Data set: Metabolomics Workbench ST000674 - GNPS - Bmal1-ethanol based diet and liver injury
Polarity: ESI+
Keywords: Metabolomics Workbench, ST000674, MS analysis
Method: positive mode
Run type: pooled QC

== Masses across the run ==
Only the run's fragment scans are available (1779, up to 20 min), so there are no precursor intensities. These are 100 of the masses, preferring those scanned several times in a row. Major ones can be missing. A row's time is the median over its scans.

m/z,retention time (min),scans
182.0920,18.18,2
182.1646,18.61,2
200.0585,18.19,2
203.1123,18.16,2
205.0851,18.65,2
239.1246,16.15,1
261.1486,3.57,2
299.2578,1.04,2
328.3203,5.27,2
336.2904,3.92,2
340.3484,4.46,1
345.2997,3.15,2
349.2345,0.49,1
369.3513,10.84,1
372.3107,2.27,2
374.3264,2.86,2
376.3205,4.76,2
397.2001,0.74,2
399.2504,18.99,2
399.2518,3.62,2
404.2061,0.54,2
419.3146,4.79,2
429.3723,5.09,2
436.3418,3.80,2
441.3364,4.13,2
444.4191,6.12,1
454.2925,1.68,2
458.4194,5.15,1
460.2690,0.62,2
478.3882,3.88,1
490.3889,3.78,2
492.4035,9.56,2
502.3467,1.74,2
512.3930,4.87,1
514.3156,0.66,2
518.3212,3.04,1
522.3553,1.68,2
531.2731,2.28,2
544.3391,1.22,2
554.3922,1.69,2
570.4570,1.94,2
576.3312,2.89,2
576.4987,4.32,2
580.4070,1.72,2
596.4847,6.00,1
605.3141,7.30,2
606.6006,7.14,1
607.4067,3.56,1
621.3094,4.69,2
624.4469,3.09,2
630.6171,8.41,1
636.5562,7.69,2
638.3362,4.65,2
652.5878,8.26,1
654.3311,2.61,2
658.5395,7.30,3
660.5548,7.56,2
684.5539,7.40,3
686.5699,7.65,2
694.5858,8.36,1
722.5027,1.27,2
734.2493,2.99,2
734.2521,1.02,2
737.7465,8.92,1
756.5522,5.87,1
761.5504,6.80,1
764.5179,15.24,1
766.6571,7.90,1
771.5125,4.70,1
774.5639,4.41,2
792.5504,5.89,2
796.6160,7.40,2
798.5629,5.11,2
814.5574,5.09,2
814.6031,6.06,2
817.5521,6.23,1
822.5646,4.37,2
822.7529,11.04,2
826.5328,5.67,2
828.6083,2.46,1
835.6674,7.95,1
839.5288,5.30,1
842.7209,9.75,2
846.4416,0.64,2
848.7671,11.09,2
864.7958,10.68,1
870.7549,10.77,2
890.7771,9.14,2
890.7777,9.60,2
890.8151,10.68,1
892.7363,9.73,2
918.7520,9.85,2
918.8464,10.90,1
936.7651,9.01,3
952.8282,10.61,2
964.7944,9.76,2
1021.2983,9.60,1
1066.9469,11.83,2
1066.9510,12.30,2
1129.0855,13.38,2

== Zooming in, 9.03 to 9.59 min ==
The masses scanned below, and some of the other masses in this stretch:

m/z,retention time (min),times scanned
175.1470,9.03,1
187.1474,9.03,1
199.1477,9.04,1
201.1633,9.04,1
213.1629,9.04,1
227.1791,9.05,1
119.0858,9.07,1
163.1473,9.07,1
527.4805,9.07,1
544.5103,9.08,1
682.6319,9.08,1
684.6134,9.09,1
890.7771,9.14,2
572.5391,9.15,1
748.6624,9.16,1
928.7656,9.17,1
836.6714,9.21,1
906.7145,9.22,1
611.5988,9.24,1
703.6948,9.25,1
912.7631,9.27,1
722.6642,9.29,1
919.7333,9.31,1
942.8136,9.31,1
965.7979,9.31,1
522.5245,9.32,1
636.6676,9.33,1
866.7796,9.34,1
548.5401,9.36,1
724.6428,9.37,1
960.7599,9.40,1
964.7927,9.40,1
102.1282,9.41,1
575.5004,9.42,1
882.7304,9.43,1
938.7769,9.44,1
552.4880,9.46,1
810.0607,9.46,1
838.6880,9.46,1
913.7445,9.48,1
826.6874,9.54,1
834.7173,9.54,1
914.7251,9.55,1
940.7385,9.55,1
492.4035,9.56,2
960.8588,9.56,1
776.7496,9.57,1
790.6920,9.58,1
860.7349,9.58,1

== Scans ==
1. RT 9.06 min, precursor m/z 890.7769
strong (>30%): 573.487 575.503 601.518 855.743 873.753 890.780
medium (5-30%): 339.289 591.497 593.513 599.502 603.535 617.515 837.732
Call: Tentative composition C55H104NO7+.
Fragment ions:
  339.289 C21H39O3+
  573.487 C37H65O4+
  575.503 C37H67O4+
  591.497 C37H67O5+
  593.513 C37H69O5+
  601.518 C39H69O4+
  603.535 C39H71O4+
  617.515 C39H69O5+
  837.732 C55H97O5+ (loss of 2 H2O + NH3)
  855.743 C55H99O6+ (loss of H2O + NH3)
  873.753 C55H101O7+ (loss of NH3)
  890.780 C55H104NO7+ (precursor)

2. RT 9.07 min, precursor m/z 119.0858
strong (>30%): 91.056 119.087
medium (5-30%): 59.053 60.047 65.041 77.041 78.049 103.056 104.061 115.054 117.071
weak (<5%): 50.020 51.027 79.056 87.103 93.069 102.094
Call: Tentative composition C9H11+. May be an in-source fragment.

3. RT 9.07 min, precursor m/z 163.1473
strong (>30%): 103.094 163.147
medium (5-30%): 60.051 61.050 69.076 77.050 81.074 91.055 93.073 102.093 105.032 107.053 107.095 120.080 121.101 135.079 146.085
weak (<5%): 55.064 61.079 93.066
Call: Precursor loses C3H6 to 121.101. Small ions: 121.101 C9H13+, 102.093 C5H12NO+, 91.055 C7H7+.

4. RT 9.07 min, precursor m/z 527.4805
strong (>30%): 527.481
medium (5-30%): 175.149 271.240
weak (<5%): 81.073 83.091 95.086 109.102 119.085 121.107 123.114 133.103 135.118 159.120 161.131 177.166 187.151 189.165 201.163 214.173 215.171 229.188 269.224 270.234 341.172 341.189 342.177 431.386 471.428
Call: Small ions: 135.118 C10H15+, 109.102 C8H13+, 95.086 C7H11+.

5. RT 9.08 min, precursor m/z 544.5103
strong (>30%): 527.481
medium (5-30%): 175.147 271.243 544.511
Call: Ranked ion formulas (unconfirmed): C36H66NO2+ 0.74. If C36H66NO2+: fragments: 527.481 C36H63O2+, 271.243 C20H31+.

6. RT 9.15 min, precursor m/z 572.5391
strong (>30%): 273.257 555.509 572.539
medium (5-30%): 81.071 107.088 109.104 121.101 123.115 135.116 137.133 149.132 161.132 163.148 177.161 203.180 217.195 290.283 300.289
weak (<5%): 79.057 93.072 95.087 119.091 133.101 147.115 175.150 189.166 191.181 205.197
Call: The ion is C38H70NO2+.
Fragment ions:
  81.071 C6H9+
  121.101 C9H13+
  133.101 C10H13+
  135.116 C10H15+
  137.133 C10H17+
  149.132 C11H17+
  161.132 C12H17+
  163.148 C12H19+
  191.181 C14H23+
  203.180 C15H23+
  205.197 C15H25+
  217.195 C16H25+
  273.257 C20H33+
  300.289 C18H38NO2+
  572.539 C38H70NO2+ (precursor)

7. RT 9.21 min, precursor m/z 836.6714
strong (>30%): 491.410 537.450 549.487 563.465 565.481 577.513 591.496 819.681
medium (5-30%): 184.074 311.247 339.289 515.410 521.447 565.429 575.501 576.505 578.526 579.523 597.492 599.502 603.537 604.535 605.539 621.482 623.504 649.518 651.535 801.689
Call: Tentative composition C53H90NO6+.
Fragment ions:
  339.289 C21H39O3+
  491.410 C31H55O4+
  515.410 C33H55O4+
  537.450 C33H61O5+
  549.487 C35H65O4+
  563.465 C35H63O5+
  565.429 C37H57O4+
  565.481 C35H65O5+
  575.501 C37H67O4+
  591.496 C37H67O5+
  597.492 C39H65O4+
  599.502 C39H67O4+
  603.537 C39H71O4+
  604.535 C38H70NO4+
  605.539 C38H71NO4+•
  623.504 C41H67O4+
  649.518 C43H69O4+
  651.535 C43H71O4+
  819.681 C53H89NO5+•

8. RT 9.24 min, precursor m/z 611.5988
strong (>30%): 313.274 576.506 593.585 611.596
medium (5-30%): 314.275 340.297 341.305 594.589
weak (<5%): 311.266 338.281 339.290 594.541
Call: Tentative composition C39H79O4+. Class: Glycerolipids.
Fragment ions:
  313.274 C19H37O3+
  341.305 C21H41O3+
  593.585 C39H77O3+ (loss of H2O)
  611.596 C39H79O4+ (precursor)

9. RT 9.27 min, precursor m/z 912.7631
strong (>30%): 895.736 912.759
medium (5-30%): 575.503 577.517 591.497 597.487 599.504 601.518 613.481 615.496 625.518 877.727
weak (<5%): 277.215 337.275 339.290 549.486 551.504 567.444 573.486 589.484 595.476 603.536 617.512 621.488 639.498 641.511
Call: Precursor loses NH3 to 895.736, H2O + NH3 to 877.727. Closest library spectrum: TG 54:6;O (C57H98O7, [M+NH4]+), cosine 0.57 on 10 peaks; too weak to name it. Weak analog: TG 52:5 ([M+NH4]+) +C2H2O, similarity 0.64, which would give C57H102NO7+.

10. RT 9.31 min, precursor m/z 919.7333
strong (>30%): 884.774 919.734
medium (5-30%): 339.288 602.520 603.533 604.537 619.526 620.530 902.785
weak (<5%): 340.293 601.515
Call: The ion is C57H100NaO7+. Another ion of the same compound would help confirm this.

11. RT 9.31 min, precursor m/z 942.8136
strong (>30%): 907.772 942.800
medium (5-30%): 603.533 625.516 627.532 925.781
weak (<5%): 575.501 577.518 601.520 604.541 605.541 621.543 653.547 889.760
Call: C59H108NO7+; most likely C59H104O7 as [M+NH4]+. No structure assigned.
Fragment ions:
  575.501 C37H67O4+
  577.518 C37H69O4+
  601.520 C39H69O4+
  603.533 C39H71O4+
  621.543 C39H73O5+
  625.516 C41H69O4+
  627.532 C41H71O4+
  907.772 C59H103O6+ (loss of H2O + NH3)
  925.781 C59H105O7+ (loss of NH3)

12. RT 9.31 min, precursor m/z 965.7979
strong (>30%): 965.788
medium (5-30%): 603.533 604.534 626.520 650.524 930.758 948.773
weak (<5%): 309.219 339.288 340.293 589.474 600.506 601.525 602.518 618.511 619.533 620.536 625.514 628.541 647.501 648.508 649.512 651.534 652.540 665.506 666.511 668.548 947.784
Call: Tentative composition C61H106NO7+. The selected precursor is its M+1 isotope peak.

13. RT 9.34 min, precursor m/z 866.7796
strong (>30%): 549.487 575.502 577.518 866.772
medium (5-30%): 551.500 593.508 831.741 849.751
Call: Unknown.

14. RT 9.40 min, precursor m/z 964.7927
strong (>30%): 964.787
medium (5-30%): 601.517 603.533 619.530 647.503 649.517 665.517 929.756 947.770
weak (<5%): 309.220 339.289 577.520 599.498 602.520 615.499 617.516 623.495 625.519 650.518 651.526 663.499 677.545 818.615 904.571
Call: Precursor loses NH3 to 947.770, H2O + NH3 to 929.756.

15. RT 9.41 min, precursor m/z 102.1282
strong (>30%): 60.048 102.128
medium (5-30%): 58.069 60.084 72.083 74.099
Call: Tentative composition C6H16N+. Much of the strong signal is not assigned to this ion.

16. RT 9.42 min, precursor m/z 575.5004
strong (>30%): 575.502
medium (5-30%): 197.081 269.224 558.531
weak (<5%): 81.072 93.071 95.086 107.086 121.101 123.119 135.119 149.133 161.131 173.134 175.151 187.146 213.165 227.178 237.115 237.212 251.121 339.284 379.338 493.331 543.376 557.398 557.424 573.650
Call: Small ions: 173.134 C13H17+, 149.133 C11H17+, 121.101 C9H13+, 95.086 C7H11+.

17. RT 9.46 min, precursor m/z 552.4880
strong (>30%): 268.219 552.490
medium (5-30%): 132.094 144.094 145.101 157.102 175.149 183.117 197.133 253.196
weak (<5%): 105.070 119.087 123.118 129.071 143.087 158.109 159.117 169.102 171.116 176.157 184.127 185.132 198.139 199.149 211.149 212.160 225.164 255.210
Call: Small ions: 169.102 C13H13+, 159.117 C12H15+, 157.102 C12H13+, 145.101 C11H13+, 143.087 C11H11+, 105.070 C8H9+.

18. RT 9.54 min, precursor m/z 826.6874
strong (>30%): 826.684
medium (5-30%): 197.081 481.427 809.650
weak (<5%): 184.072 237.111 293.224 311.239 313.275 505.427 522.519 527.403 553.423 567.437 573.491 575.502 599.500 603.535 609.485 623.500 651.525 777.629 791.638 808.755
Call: Precursor ion composition C52H92NO6+; no structure assigned.
Fragment ions:
  197.081 C10H13O4+
  237.111 C13H17O4+
  311.239 C22H31O+
  313.275 C19H37O3+
  481.427 C30H57O4+
  505.427 C32H57O4+
  553.423 C36H57O4+
  573.491 C37H65O4+
  575.502 C37H67O4+
  603.535 C39H71O4+
  609.485 C40H65O4+
  826.684 C52H92NO6+ (precursor)

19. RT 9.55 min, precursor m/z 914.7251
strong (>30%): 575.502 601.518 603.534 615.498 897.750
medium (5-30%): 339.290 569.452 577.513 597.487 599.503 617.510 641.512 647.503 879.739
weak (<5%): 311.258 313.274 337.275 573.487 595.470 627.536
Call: Tentative composition C59H96NO6+.
Fragment ions:
  311.258 C19H35O3+
  313.274 C19H37O3+
  337.275 C21H37O3+
  339.290 C21H39O3+
  573.487 C37H65O4+
  575.502 C37H67O4+
  595.470 C39H63O4+
  597.487 C39H65O4+
  599.503 C39H67O4+
  601.518 C39H69O4+
  603.534 C39H71O4+
  615.498 C39H67O5+
  627.536 C41H71O4+
  641.512 C41H69O5+
  647.503 C43H67O4+

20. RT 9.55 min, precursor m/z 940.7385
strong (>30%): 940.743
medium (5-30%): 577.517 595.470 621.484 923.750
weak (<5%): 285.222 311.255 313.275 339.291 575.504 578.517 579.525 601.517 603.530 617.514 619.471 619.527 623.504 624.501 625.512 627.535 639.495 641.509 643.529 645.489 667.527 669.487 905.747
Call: Level 3: TG 58:12 | C61H94O6 | [M+NH4]+. Sum composition; the individual chains are not resolved.
Fragment ions:
  285.222 C20H29O+
  313.275 C19H37O3+
  339.291 C21H39O3+
  575.504 C37H67O4+
  577.517 C37H69O4+
  595.470 C39H63O4+
  601.517 C39H69O4+
  619.471 C41H63O4+
  623.504 C41H67O4+
  624.501 C40H66NO4+
  627.535 C41H71O4+
  643.529 C41H71O5+
  645.489 C43H65O4+
  667.527 C43H71O5+
  669.487 C45H65O4+
  940.743 C61H98NO6+ (precursor)

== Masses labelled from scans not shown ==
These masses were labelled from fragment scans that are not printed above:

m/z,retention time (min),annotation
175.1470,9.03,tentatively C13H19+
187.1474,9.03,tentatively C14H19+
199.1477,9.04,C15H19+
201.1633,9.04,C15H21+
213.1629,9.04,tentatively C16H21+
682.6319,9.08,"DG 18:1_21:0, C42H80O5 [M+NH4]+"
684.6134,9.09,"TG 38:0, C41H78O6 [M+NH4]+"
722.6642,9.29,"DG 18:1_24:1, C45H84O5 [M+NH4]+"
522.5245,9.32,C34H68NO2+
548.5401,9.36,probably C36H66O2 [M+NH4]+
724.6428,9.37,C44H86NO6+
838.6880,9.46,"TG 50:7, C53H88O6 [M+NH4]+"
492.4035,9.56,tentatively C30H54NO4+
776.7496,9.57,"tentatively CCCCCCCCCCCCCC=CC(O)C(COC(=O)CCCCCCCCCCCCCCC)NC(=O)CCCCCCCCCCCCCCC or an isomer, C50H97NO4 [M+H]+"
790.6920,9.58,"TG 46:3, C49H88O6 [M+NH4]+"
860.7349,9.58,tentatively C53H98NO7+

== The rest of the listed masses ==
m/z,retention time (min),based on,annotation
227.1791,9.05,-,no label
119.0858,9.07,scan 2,tentatively C9H11+
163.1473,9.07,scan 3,no label
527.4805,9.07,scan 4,no label
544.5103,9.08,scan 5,no label
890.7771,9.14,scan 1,tentatively C55H104NO7+
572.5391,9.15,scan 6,C38H70NO2+
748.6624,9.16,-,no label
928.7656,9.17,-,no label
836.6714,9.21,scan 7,tentatively C53H90NO6+
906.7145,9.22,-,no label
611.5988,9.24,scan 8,tentatively C39H79O4+
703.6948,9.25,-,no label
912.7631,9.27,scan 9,no label
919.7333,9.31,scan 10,probably C57H100NaO7+
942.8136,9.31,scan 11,probably C59H104O7 [M+NH4]+
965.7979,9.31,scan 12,perhaps an isotope peak of C61H106NO7+
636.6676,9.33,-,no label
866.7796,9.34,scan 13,no label
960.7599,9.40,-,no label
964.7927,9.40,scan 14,no label
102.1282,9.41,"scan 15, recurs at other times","tentatively C6H16N+ (the spectrum may be mixed) (perhaps background, or a peak's tail)"
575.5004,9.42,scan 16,no label
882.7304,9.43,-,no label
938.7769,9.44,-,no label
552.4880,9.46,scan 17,no label
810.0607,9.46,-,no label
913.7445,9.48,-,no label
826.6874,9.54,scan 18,C52H92NO6+
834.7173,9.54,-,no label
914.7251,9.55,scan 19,tentatively C59H96NO6+
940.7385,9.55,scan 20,"TG 58:12, C61H94O6 [M+NH4]+"
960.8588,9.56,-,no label